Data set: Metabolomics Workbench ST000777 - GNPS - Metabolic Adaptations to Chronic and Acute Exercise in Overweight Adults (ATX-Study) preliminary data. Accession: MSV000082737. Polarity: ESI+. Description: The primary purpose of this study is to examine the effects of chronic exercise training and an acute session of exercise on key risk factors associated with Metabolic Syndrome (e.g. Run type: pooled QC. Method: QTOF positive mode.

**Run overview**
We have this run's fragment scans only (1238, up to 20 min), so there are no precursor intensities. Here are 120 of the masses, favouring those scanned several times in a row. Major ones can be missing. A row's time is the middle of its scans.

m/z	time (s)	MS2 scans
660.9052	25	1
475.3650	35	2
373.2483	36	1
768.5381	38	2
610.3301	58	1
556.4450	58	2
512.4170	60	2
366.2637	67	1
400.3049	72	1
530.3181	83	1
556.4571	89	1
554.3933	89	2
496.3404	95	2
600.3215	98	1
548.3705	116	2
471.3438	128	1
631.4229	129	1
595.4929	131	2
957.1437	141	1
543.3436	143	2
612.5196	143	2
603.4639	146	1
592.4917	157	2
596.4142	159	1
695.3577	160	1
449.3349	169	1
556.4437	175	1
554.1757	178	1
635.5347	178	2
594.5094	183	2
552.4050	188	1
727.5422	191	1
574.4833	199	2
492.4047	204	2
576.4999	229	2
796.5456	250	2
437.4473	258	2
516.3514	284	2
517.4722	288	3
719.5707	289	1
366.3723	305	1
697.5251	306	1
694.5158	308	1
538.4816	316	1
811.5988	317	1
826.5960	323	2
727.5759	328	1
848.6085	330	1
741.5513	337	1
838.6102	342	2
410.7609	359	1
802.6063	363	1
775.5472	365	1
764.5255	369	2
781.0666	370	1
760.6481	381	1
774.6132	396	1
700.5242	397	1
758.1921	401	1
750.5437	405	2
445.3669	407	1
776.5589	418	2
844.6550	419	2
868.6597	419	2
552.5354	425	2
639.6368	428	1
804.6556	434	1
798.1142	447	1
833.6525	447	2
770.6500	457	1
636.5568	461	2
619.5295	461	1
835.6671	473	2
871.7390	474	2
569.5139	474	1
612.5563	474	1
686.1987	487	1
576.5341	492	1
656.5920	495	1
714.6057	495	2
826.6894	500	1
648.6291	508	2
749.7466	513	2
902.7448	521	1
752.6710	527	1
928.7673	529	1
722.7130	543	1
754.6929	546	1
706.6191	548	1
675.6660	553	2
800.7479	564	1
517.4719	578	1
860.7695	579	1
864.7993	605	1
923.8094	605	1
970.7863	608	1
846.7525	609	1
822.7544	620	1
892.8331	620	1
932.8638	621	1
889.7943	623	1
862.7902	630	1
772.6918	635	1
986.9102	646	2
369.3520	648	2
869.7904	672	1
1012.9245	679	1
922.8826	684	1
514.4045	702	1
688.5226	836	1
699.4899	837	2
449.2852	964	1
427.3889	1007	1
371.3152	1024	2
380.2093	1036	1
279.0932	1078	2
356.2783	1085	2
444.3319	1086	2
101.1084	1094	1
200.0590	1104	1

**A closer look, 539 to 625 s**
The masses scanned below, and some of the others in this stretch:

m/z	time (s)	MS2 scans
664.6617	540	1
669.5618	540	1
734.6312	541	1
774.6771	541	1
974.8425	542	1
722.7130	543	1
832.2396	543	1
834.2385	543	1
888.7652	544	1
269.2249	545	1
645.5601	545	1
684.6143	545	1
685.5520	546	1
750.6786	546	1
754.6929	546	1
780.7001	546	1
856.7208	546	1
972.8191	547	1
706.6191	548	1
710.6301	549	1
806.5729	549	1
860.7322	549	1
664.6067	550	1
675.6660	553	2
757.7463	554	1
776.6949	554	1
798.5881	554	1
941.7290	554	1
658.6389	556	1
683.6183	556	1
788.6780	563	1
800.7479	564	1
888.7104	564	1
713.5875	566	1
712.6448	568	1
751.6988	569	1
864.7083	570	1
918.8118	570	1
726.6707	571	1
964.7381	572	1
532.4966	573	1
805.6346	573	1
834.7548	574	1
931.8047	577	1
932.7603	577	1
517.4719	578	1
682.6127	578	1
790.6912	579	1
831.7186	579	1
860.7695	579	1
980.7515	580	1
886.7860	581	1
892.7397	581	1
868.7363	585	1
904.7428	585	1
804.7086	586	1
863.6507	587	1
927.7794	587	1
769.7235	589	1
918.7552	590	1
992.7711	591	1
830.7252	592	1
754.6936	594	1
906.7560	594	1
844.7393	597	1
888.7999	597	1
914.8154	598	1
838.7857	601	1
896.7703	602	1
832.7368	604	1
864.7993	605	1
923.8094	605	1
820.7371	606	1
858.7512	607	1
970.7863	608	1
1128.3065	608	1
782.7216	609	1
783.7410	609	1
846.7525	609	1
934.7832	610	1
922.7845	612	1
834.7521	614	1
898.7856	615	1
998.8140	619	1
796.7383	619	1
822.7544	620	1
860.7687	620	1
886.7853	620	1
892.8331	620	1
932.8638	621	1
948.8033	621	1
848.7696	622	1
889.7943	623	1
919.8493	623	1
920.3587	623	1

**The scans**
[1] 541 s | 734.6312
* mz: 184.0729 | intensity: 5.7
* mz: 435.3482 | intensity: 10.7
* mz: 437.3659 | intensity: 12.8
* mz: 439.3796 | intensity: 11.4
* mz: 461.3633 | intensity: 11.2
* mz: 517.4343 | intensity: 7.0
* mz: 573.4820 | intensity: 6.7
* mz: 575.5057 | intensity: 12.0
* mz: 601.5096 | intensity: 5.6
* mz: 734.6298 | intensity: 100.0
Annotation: Precursor ion composition C45H84NO6+; no structure assigned.
Peaks:
  m/z 435.3482 C27H47O4+
  m/z 437.3659 C27H49O4+
  m/z 439.3796 C27H51O4+
  m/z 461.3633 C29H49O4+
  m/z 575.5057 C37H67O4+
  m/z 601.5096 C38H67NO4+•
  m/z 734.6298 C45H84NO6+ (precursor)

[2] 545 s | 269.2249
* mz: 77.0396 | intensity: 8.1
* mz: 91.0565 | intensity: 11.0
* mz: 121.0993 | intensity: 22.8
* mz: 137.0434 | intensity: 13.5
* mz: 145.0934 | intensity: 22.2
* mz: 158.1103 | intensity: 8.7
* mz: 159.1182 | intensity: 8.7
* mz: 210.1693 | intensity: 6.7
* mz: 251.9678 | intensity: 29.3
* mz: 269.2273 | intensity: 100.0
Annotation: Best ion formula, uncertain: C20H29+. This scan alone may not settle the call.

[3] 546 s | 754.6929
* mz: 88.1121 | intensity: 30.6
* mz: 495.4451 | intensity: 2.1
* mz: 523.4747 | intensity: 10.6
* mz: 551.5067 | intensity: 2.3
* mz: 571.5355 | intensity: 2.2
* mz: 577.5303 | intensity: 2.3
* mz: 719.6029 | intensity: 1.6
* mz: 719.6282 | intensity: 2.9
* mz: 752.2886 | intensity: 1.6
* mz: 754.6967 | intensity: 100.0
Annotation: The ion is C46H92NO6+. Confidence 0.98.
Peaks:
  m/z 495.4451 C31H59O4+
  m/z 523.4747 C33H63O4+
  m/z 551.5067 C35H67O4+
  m/z 571.5355 C35H71O5+
  m/z 754.6967 C46H92NO6+ (precursor)

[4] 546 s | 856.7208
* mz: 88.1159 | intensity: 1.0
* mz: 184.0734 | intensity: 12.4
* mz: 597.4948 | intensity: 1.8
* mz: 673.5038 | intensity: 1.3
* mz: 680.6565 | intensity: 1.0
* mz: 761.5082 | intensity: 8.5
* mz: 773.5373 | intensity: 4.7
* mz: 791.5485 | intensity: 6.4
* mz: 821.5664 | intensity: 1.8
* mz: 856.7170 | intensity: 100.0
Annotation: Ion C50H99NO7P+, likely [M+H]+ of C50H98NO7P; structure open.

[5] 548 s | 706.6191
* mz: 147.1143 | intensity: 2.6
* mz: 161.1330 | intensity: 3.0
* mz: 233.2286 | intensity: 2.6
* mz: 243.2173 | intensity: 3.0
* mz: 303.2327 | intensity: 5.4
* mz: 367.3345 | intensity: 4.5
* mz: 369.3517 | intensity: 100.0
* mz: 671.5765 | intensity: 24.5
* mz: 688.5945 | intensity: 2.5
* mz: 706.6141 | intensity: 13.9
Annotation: [M+NH4]+ of CE 20:4;O, C47H76O3. Confidence 0.99.
Peaks:
  m/z 303.2327 C20H31O2+
  m/z 369.3517 C27H45+
  m/z 671.5765 C47H75O2+
  m/z 706.6141 C47H80NO3+ (precursor)

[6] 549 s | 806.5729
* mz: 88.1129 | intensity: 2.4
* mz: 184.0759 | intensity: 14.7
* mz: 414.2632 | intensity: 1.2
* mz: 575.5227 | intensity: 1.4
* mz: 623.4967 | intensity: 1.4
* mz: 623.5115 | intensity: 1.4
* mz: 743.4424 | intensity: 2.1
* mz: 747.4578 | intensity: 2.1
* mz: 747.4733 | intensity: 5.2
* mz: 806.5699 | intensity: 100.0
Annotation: Lipid: PC 38:6 (C46H80NO8P, [M+H]+).
Peaks:
  m/z 88.1129 C5H14N+
  m/z 184.0759 C12H10NO+
  m/z 806.5699 C46H81NO8P+ (precursor)

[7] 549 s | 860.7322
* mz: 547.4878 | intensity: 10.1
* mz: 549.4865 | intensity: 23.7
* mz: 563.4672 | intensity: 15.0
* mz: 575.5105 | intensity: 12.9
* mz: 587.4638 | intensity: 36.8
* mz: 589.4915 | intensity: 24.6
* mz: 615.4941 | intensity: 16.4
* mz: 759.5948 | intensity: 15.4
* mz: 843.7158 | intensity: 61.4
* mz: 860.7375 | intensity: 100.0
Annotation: The ion is C53H98NO7+. Confidence 0.99.
Peaks:
  m/z 549.4865 C35H65O4+
  m/z 563.4672 C35H63O5+
  m/z 843.7158 C53H95O7+
  m/z 860.7375 C53H98NO7+ (precursor)

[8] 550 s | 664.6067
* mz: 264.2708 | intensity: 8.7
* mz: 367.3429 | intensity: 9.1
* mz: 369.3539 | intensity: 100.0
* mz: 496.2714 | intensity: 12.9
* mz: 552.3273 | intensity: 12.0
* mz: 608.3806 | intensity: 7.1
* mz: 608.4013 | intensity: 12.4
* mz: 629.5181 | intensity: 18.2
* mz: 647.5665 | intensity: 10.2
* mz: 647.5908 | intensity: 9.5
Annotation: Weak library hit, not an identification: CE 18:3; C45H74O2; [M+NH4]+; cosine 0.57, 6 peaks.

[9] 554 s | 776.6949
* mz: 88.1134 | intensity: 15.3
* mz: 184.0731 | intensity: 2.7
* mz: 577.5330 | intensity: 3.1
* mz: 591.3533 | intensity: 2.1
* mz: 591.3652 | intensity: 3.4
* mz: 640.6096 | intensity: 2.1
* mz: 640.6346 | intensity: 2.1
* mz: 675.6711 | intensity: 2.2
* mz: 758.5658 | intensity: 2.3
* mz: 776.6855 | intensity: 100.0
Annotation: Fragments with one fitting formula: 88.1134 C5H14N+.

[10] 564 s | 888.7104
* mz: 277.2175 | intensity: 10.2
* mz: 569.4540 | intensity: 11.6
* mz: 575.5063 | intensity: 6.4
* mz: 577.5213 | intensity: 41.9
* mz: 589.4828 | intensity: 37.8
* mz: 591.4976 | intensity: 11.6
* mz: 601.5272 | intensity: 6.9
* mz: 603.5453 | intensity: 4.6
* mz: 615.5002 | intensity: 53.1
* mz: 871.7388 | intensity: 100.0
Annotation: The ion is C57H94NO6+. Confidence 0.98.
Peaks:
  m/z 277.2175 C18H29O2+
  m/z 575.5063 C37H67O4+
  m/z 577.5213 C37H69O4+
  m/z 589.4828 C37H65O5+
  m/z 591.4976 C37H67O5+
  m/z 615.5002 C39H67O5+

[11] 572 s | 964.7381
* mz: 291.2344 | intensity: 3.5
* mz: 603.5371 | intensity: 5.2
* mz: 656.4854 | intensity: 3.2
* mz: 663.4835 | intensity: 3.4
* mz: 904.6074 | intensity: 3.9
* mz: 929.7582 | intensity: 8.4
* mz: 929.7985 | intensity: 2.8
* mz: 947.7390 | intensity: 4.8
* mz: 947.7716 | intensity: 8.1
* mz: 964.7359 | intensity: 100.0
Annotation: Best ion formula, uncertain: C63H98NO6+. Confidence 0.76.
Peaks:
  m/z 291.2344 C19H31O2+
  m/z 603.5371 C39H71O4+
  m/z 656.4854 C44H64O4+•
  m/z 663.4835 C46H63O3+
  m/z 947.7390 C63H97NO5+•
  m/z 964.7359 C63H98NO6+ (precursor)

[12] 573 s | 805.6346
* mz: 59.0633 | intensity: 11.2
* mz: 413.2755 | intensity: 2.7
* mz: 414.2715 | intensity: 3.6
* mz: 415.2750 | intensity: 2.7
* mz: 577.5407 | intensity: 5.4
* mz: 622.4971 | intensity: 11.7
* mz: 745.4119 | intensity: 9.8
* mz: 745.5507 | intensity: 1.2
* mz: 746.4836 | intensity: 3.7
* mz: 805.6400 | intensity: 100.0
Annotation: Best ion formula, uncertain: C50H86NaO6+. Another ion of the same compound would help confirm this.

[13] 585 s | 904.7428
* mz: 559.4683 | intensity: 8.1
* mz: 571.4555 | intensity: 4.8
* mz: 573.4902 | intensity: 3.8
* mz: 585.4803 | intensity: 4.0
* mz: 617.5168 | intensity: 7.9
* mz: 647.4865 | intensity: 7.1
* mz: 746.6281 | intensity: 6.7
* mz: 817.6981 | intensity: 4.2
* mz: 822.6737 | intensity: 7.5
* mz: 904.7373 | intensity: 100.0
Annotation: Best ion formula, uncertain: C58H98NO6+. Confidence 0.76.
Peaks:
  m/z 571.4555 C40H59O2+
  m/z 573.4902 C37H65O4+
  m/z 585.4803 C37H63NO4+•
  m/z 617.5168 C39H69O5+
  m/z 746.6281 C46H84NO6+
  m/z 817.6981 C54H91NO4+•
  m/z 822.6737 C56H88NO3+
  m/z 904.7373 C58H98NO6+ (precursor)

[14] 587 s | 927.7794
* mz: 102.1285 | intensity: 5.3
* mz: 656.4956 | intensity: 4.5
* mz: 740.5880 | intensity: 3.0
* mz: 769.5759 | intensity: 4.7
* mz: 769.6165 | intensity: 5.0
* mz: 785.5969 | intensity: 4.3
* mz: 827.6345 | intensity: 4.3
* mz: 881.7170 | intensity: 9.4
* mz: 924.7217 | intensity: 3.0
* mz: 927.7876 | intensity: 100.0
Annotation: Best ion formula, uncertain: C57H103N2O7+. Another ion of the same compound would help confirm this. Confidence 0.72.
Peaks:
  m/z 102.1285 C6H16N+
  m/z 656.4956 C40H66NO6+
  m/z 740.5880 C46H78NO6+
  m/z 769.6165 C47H81N2O6+
  m/z 881.7170 C55H95NO7+•
  m/z 927.7876 C57H103N2O7+ (precursor)

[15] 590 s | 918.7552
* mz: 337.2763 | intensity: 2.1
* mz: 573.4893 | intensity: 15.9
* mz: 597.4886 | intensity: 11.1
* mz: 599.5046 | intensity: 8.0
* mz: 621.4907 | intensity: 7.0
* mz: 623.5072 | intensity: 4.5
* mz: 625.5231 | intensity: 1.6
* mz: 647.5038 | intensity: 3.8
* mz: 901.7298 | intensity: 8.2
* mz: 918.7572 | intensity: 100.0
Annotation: Lipid: TG 56:9 (C59H96O6, [M+NH4]+). Sum composition; the individual chains are not resolved.
Peaks:
  m/z 337.2763 C21H37O3+
  m/z 573.4893 C37H65O4+
  m/z 597.4886 C39H65O4+
  m/z 599.5046 C39H67O4+
  m/z 621.4907 C41H65O4+
  m/z 623.5072 C41H67O4+
  m/z 625.5231 C41H69O4+
  m/z 647.5038 C43H67O4+
  m/z 901.7298 C59H97O6+
  m/z 918.7572 C59H100NO6+ (precursor)

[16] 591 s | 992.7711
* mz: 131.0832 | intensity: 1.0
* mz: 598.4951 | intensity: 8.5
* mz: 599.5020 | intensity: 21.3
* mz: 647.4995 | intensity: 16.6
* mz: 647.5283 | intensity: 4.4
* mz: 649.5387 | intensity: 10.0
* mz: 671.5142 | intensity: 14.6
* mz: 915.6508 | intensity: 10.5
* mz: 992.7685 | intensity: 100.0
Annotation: The ion is C65H102NO6+. Confidence 0.95. Likely class: Glycerolipids.
Peaks:
  m/z 598.4951 C39H66O4+•
  m/z 599.5020 C39H67O4+
  m/z 647.5283 C40H71O6+
  m/z 671.5142 C41H69NO6+•
  m/z 992.7685 C65H102NO6+ (precursor)

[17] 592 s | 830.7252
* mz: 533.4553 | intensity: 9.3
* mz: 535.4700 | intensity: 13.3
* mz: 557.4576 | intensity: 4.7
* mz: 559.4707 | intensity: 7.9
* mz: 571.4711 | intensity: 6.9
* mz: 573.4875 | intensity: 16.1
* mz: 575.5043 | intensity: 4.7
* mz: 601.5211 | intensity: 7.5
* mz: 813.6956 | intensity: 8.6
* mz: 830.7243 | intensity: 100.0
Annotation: The ion is C52H96NO6+. Confidence 0.99.
Peaks:
  m/z 533.4553 C34H61O4+
  m/z 557.4576 C36H61O4+
  m/z 559.4707 C36H63O4+
  m/z 571.4711 C37H63O4+
  m/z 573.4875 C37H65O4+
  m/z 575.5043 C37H67O4+
  m/z 601.5211 C39H69O4+
  m/z 813.6956 C52H93O6+
  m/z 830.7243 C52H96NO6+ (precursor)

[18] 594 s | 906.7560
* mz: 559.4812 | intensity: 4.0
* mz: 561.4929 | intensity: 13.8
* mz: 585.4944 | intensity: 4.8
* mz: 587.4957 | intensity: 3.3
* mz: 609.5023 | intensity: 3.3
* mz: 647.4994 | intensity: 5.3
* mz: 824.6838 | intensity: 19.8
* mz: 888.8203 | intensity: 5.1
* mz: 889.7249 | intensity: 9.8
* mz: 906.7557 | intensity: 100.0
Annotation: The ion is C58H100NO6+. Confidence 0.99. Likely class: Glycerolipids.
Peaks:
  m/z 587.4957 C37H65NO4+•
  m/z 609.5023 C36H67NO6+•
  m/z 824.6838 C52H90NO6+
  m/z 906.7557 C58H100NO6+ (precursor)

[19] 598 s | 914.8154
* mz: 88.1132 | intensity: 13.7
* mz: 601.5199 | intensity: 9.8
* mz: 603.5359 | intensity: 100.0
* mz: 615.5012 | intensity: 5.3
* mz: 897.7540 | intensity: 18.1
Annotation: Ion C58H108NO6+, likely [M+NH4]+ of C58H104O6; structure open. Confidence 0.99. Likely class: Glycerolipids.
Peaks:
  m/z 601.5199 C39H69O4+
  m/z 603.5359 C39H71O4+
  m/z 615.5012 C39H67O5+

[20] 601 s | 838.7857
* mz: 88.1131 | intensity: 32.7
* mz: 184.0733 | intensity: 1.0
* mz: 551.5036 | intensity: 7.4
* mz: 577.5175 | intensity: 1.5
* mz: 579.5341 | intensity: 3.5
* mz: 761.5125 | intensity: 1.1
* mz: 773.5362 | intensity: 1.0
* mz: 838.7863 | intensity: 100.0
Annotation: The ion is C52H104NO6+. Confidence 0.99.
Peaks:
  m/z 551.5036 C35H67O4+
  m/z 579.5341 C37H71O4+
  m/z 838.7863 C52H104NO6+ (precursor)

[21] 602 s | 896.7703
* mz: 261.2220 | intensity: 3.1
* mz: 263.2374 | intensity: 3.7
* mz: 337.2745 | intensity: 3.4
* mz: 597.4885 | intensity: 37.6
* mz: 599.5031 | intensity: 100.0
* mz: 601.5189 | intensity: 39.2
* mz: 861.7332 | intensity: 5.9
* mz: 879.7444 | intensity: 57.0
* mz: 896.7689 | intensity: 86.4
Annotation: [M+NH4]+ of TG 54:6, C57H98O6 (rule-based lipid annotation).
Peaks:
  m/z 597.4885 C39H65O4+
  m/z 599.5031 C39H67O4+
  m/z 601.5189 C39H69O4+
  m/z 861.7332 C57H97O5+
  m/z 879.7444 C57H99O6+
  m/z 896.7689 C57H102NO6+ (precursor)

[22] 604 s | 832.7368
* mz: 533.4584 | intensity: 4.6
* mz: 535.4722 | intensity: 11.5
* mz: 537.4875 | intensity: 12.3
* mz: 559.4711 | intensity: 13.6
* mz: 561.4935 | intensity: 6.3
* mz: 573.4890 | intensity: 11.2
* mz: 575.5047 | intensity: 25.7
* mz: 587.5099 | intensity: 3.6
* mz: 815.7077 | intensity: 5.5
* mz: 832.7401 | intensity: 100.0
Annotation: The ion is C52H98NO6+. Confidence 1.00.
Peaks:
  m/z 533.4584 C34H61O4+
  m/z 535.4722 C34H63O4+
  m/z 537.4875 C34H65O4+
  m/z 559.4711 C36H63O4+
  m/z 561.4935 C36H65O4+
  m/z 573.4890 C37H65O4+
  m/z 575.5047 C37H67O4+
  m/z 587.5099 C38H67O4+
  m/z 832.7401 C52H98NO6+ (precursor)

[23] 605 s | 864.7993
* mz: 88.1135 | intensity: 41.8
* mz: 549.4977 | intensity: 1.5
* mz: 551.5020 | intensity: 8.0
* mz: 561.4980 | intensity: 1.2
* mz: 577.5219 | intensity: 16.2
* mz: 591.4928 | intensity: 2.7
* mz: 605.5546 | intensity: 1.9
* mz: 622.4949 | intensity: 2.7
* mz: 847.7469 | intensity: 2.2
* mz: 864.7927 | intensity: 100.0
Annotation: The ion is C54H106NO6+. Confidence 0.98. Likely class: Glycerolipids.
Peaks:
  m/z 551.5020 C35H67O4+
  m/z 577.5219 C37H69O4+
  m/z 605.5546 C39H73O4+

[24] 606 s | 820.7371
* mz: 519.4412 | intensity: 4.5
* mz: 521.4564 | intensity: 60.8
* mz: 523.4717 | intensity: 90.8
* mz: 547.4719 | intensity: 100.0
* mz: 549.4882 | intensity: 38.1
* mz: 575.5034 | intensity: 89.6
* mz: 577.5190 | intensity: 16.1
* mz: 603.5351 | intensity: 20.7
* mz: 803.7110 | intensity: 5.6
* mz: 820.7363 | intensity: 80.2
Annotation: Level 3: TG 48:2 | C51H94O6 | [M+NH4]+.
Peaks:
  m/z 519.4412 C33H59O4+
  m/z 521.4564 C33H61O4+
  m/z 523.4717 C33H63O4+
  m/z 547.4719 C35H63O4+
  m/z 549.4882 C35H65O4+
  m/z 575.5034 C37H67O4+
  m/z 577.5190 C37H69O4+
  m/z 603.5351 C39H71O4+
  m/z 803.7110 C51H95O6+
  m/z 820.7363 C51H98NO6+ (precursor)

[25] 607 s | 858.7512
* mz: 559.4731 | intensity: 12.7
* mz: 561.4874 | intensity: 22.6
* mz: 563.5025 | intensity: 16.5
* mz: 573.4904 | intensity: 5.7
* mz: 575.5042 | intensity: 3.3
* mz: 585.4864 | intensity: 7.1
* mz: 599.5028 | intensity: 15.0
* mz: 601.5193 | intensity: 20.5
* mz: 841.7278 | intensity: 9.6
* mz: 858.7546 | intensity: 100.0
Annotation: Level 3: TG 51:4 | C54H96O6 | [M+NH4]+. Only the total of carbons and double bonds is known.
Peaks:
  m/z 559.4731 C36H63O4+
  m/z 561.4874 C36H65O4+
  m/z 563.5025 C36H67O4+
  m/z 573.4904 C37H65O4+
  m/z 575.5042 C37H67O4+
  m/z 585.4864 C38H65O4+
  m/z 599.5028 C39H67O4+
  m/z 601.5193 C39H69O4+
  m/z 841.7278 C54H97O6+
  m/z 858.7546 C54H100NO6+ (precursor)

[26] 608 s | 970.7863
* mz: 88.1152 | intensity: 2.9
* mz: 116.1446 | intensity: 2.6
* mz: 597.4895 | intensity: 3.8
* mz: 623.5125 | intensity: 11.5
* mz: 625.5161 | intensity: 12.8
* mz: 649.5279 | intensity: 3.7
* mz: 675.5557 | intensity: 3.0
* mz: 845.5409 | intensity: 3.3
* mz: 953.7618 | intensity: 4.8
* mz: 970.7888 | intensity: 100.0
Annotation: The ion is C63H104NO6+. Confidence 0.99.
Peaks:
  m/z 597.4895 C39H65O4+
  m/z 675.5557 C42H75O6+
  m/z 953.7618 C63H101O6+
  m/z 970.7888 C63H104NO6+ (precursor)

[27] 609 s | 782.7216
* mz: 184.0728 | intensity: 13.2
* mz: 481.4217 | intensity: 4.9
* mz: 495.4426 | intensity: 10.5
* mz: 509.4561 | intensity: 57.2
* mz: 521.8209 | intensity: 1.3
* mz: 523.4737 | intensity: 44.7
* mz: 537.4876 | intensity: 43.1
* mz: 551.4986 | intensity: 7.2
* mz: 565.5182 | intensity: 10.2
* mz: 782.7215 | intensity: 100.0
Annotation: [M+NH4]+ of TG 45:0, C48H92O6 (rule-based lipid annotation). Only the total of carbons and double bonds is known.
Peaks:
  m/z 495.4426 C31H59O4+
  m/z 509.4561 C32H61O4+
  m/z 523.4737 C33H63O4+
  m/z 537.4876 C34H65O4+
  m/z 565.5182 C36H69O4+
  m/z 782.7215 C48H96NO6+ (precursor)

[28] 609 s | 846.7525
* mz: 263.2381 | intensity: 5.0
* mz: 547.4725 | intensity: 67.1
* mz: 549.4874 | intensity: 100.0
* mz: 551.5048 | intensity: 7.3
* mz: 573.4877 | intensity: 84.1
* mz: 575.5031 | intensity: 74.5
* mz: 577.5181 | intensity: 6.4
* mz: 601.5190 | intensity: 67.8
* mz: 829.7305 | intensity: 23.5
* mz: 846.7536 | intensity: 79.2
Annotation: Level 3: TG 50:3 | C53H96O6 | [M+NH4]+.
Peaks:
  m/z 263.2381 C18H31O+
  m/z 547.4725 C35H63O4+
  m/z 549.4874 C35H65O4+
  m/z 551.5048 C35H67O4+
  m/z 573.4877 C37H65O4+
  m/z 575.5031 C37H67O4+
  m/z 577.5181 C37H69O4+
  m/z 601.5190 C39H69O4+
  m/z 829.7305 C53H97O6+
  m/z 846.7536 C53H100NO6+ (precursor)

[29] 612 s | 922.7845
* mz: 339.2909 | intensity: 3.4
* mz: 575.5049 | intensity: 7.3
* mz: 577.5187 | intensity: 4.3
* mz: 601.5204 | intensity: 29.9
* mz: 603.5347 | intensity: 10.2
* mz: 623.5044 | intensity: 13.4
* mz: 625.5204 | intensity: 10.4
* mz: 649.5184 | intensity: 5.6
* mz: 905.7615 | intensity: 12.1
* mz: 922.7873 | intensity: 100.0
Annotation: triacylglycerol; TG 56:7; C59H100O6; [M+NH4]+.
Peaks:
  m/z 339.2909 C21H39O3+
  m/z 575.5049 C37H67O4+
  m/z 577.5187 C37H69O4+
  m/z 601.5204 C39H69O4+
  m/z 603.5347 C39H71O4+
  m/z 623.5044 C41H67O4+
  m/z 625.5204 C41H69O4+
  m/z 649.5184 C43H69O4+
  m/z 905.7615 C59H101O6+
  m/z 922.7873 C59H104NO6+ (precursor)

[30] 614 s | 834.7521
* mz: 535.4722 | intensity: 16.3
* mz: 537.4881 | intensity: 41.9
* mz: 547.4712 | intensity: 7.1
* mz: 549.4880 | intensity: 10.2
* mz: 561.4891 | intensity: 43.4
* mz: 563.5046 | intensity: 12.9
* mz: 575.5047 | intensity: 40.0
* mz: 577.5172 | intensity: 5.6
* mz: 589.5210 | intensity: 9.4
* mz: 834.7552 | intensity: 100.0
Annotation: triacylglycerol; TG 49:2; C52H96O6; [M+NH4]+. Sum composition; the individual chains are not resolved.
Peaks:
  m/z 535.4722 C34H63O4+
  m/z 537.4881 C34H65O4+
  m/z 547.4712 C35H63O4+
  m/z 549.4880 C35H65O4+
  m/z 561.4891 C36H65O4+
  m/z 563.5046 C36H67O4+
  m/z 575.5047 C37H67O4+
  m/z 589.5210 C38H69O4+
  m/z 834.7552 C52H100NO6+ (precursor)

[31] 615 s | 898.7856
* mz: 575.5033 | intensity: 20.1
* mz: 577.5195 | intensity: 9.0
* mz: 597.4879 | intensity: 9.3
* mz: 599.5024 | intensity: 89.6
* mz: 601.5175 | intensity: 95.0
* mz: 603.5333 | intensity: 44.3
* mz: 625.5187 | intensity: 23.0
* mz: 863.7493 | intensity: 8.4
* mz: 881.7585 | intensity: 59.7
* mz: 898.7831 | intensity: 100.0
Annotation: [M+NH4]+ of TG 54:5, C57H100O6 (rule-based lipid annotation).
Peaks:
  m/z 575.5033 C37H67O4+
  m/z 577.5195 C37H69O4+
  m/z 597.4879 C39H65O4+
  m/z 599.5024 C39H67O4+
  m/z 601.5175 C39H69O4+
  m/z 603.5333 C39H71O4+
  m/z 625.5187 C41H69O4+
  m/z 863.7493 C57H99O5+
  m/z 881.7585 C57H101O6+
  m/z 898.7831 C57H104NO6+ (precursor)

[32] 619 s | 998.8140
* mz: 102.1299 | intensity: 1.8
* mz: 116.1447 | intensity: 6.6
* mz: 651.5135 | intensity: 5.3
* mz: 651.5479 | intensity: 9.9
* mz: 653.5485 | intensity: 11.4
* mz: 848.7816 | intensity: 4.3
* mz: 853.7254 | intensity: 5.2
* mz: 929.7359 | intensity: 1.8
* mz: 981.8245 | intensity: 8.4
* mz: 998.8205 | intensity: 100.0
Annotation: The ion is C65H108NO6+. Confidence 1.00.
Peaks:
  m/z 651.5135 C46H67O2+
  m/z 651.5479 C39H73NO6+•
  m/z 853.7254 C62H93O+
  m/z 981.8245 C65H107NO5+•
  m/z 998.8205 C65H108NO6+ (precursor)

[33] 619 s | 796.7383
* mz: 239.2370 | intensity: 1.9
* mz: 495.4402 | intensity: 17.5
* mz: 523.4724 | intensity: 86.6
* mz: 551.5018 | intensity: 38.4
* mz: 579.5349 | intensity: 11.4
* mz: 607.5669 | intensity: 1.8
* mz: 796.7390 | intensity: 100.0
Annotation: Lipid: TG 46:0 (C49H94O6, [M+NH4]+). Only the total of carbons and double bonds is known.
Peaks:
  m/z 495.4402 C31H59O4+
  m/z 523.4724 C33H63O4+
  m/z 579.5349 C37H71O4+
  m/z 796.7390 C49H98NO6+ (precursor)

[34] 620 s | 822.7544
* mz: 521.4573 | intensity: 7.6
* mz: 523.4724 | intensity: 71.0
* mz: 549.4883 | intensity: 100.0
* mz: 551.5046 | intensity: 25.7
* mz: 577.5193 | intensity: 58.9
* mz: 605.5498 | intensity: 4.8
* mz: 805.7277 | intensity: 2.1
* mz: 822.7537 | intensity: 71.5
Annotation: [M+NH4]+ of TG 48:1, C51H96O6 (rule-based lipid annotation).
Peaks:
  m/z 521.4573 C33H61O4+
  m/z 523.4724 C33H63O4+
  m/z 549.4883 C35H65O4+
  m/z 551.5046 C35H67O4+
  m/z 577.5193 C37H69O4+
  m/z 605.5498 C39H73O4+
  m/z 822.7537 C51H100NO6+ (precursor)

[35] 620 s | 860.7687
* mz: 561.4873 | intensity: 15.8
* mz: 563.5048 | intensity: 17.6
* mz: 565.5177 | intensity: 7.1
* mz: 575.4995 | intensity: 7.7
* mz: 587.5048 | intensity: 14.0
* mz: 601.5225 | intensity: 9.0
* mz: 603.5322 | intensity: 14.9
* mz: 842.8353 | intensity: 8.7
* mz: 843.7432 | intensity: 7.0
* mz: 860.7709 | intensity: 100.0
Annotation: [M+NH4]+ of TG 51:3, C54H98O6 (rule-based lipid annotation).
Peaks:
  m/z 561.4873 C36H65O4+
  m/z 563.5048 C36H67O4+
  m/z 565.5177 C36H69O4+
  m/z 587.5048 C38H67O4+
  m/z 601.5225 C39H69O4+
  m/z 843.7432 C54H99O6+
  m/z 860.7709 C54H102NO6+ (precursor)

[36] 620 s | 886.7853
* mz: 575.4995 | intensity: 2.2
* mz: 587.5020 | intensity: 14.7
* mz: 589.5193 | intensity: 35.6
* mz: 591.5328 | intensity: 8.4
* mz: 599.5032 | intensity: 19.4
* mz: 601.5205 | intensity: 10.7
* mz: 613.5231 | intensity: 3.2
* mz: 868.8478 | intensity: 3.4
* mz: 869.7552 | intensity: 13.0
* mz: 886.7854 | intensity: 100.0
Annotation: The ion is C56H104NO6+. Confidence 1.00.
Peaks:
  m/z 587.5020 C38H67O4+
  m/z 589.5193 C38H69O4+
  m/z 599.5032 C39H67O4+
  m/z 601.5205 C39H69O4+
  m/z 613.5231 C40H69O4+
  m/z 886.7854 C56H104NO6+ (precursor)

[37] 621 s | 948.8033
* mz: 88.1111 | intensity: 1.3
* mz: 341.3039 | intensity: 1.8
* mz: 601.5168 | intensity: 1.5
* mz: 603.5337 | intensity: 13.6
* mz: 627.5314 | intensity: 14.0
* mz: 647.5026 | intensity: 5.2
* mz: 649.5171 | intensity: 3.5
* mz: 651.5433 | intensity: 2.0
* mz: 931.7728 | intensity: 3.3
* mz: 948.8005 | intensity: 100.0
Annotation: [M+NH4]+ of TG 58:8, C61H102O6 (rule-based lipid annotation). Sum composition; the individual chains are not resolved.
Peaks:
  m/z 603.5337 C39H71O4+
  m/z 647.5026 C43H67O4+
  m/z 651.5433 C39H73NO6+•
  m/z 931.7728 C61H103O6+
  m/z 948.8005 C61H106NO6+ (precursor)

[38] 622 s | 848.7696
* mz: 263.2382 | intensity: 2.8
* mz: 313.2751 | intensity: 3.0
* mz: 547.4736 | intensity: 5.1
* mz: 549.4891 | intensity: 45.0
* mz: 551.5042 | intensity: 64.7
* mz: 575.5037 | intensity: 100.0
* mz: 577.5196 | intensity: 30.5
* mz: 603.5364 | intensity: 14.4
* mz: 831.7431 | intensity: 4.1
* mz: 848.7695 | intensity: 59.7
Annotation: Lipid: TG 50:2 (C53H98O6, [M+NH4]+). Sum composition; the individual chains are not resolved.
Peaks:
  m/z 547.4736 C35H63O4+
  m/z 549.4891 C35H65O4+
  m/z 551.5042 C35H67O4+
  m/z 575.5037 C37H67O4+
  m/z 577.5196 C37H69O4+
  m/z 603.5364 C39H71O4+
  m/z 831.7431 C53H99O6+
  m/z 848.7695 C53H102NO6+ (precursor)

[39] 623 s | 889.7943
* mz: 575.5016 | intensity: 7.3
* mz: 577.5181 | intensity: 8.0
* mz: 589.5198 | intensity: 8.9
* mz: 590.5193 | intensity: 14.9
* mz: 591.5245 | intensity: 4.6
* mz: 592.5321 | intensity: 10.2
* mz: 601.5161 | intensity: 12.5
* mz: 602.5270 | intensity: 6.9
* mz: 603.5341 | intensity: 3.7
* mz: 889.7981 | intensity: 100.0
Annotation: The ion is C55H105N2O6+. Another ion of the same compound would help confirm this. Confidence 0.93.
Peaks:
  m/z 575.5016 C32H67N2O6+
  m/z 590.5193 C37H68NO4+
  m/z 592.5321 C37H70NO4+
  m/z 601.5161 C34H69N2O6+
  m/z 889.7981 C55H105N2O6+ (precursor)

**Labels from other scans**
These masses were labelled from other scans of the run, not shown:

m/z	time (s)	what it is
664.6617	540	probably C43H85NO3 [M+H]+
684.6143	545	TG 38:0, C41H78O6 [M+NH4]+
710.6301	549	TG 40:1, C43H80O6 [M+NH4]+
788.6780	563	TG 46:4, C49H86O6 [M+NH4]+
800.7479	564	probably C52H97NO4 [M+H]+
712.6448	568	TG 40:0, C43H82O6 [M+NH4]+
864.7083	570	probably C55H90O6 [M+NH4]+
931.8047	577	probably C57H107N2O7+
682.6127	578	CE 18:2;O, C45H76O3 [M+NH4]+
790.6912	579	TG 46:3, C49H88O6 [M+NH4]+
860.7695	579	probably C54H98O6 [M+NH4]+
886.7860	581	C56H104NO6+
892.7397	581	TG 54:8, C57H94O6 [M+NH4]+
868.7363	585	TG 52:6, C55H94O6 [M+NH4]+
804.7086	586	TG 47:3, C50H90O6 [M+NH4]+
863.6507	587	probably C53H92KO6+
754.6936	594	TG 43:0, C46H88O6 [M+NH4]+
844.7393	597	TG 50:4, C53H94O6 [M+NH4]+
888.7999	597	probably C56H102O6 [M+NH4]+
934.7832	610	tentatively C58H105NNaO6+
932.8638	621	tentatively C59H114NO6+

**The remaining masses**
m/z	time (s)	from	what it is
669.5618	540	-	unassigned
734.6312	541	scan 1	C45H84NO6+
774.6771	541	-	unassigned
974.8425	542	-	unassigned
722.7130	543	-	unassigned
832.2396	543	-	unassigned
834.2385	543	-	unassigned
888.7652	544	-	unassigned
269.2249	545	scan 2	tentatively C20H29+
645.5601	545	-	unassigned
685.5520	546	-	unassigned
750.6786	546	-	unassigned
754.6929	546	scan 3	C46H92NO6+
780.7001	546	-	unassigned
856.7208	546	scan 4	probably C50H98NO7P [M+H]+
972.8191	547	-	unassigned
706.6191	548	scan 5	CE 20:4;O, C47H76O3 [M+NH4]+
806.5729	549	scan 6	PC 38:6, C46H80NO8P [M+H]+
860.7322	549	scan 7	C53H98NO7+
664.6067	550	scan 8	unassigned
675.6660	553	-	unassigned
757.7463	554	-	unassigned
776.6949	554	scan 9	unassigned
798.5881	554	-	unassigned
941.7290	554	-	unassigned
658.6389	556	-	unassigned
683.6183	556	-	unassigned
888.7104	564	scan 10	C57H94NO6+
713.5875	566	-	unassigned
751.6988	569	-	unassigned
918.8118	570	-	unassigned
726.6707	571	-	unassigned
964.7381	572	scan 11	tentatively C63H98NO6+
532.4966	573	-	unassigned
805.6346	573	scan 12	tentatively C50H86NaO6+
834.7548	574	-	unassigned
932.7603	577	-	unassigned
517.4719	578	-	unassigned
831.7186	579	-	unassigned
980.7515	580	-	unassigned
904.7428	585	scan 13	tentatively C58H98NO6+
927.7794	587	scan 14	tentatively C57H103N2O7+
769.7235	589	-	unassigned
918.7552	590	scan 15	TG 56:9, C59H96O6 [M+NH4]+
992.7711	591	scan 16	C65H102NO6+
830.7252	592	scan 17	C52H96NO6+
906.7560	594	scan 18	C58H100NO6+
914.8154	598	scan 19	probably C58H104O6 [M+NH4]+
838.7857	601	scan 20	C52H104NO6+
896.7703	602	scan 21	TG 54:6, C57H98O6 [M+NH4]+
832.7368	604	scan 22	C52H98NO6+
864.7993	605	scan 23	C54H106NO6+
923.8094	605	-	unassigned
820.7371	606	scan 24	TG 48:2, C51H94O6 [M+NH4]+
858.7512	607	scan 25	TG 51:4, C54H96O6 [M+NH4]+
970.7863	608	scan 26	C63H104NO6+
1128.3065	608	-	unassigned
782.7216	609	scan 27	TG 45:0, C48H92O6 [M+NH4]+
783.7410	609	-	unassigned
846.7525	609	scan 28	TG 50:3, C53H96O6 [M+NH4]+
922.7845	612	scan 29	TG 56:7, C59H100O6 [M+NH4]+
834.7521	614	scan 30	TG 49:2, C52H96O6 [M+NH4]+
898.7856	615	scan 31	TG 54:5, C57H100O6 [M+NH4]+
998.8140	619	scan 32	C65H108NO6+
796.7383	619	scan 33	TG 46:0, C49H94O6 [M+NH4]+
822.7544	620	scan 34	TG 48:1, C51H96O6 [M+NH4]+
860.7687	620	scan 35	TG 51:3, C54H98O6 [M+NH4]+
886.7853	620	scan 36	C56H104NO6+
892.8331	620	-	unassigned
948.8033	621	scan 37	TG 58:8, C61H102O6 [M+NH4]+
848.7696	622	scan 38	TG 50:2, C53H98O6 [M+NH4]+
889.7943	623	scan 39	probably C55H105N2O6+
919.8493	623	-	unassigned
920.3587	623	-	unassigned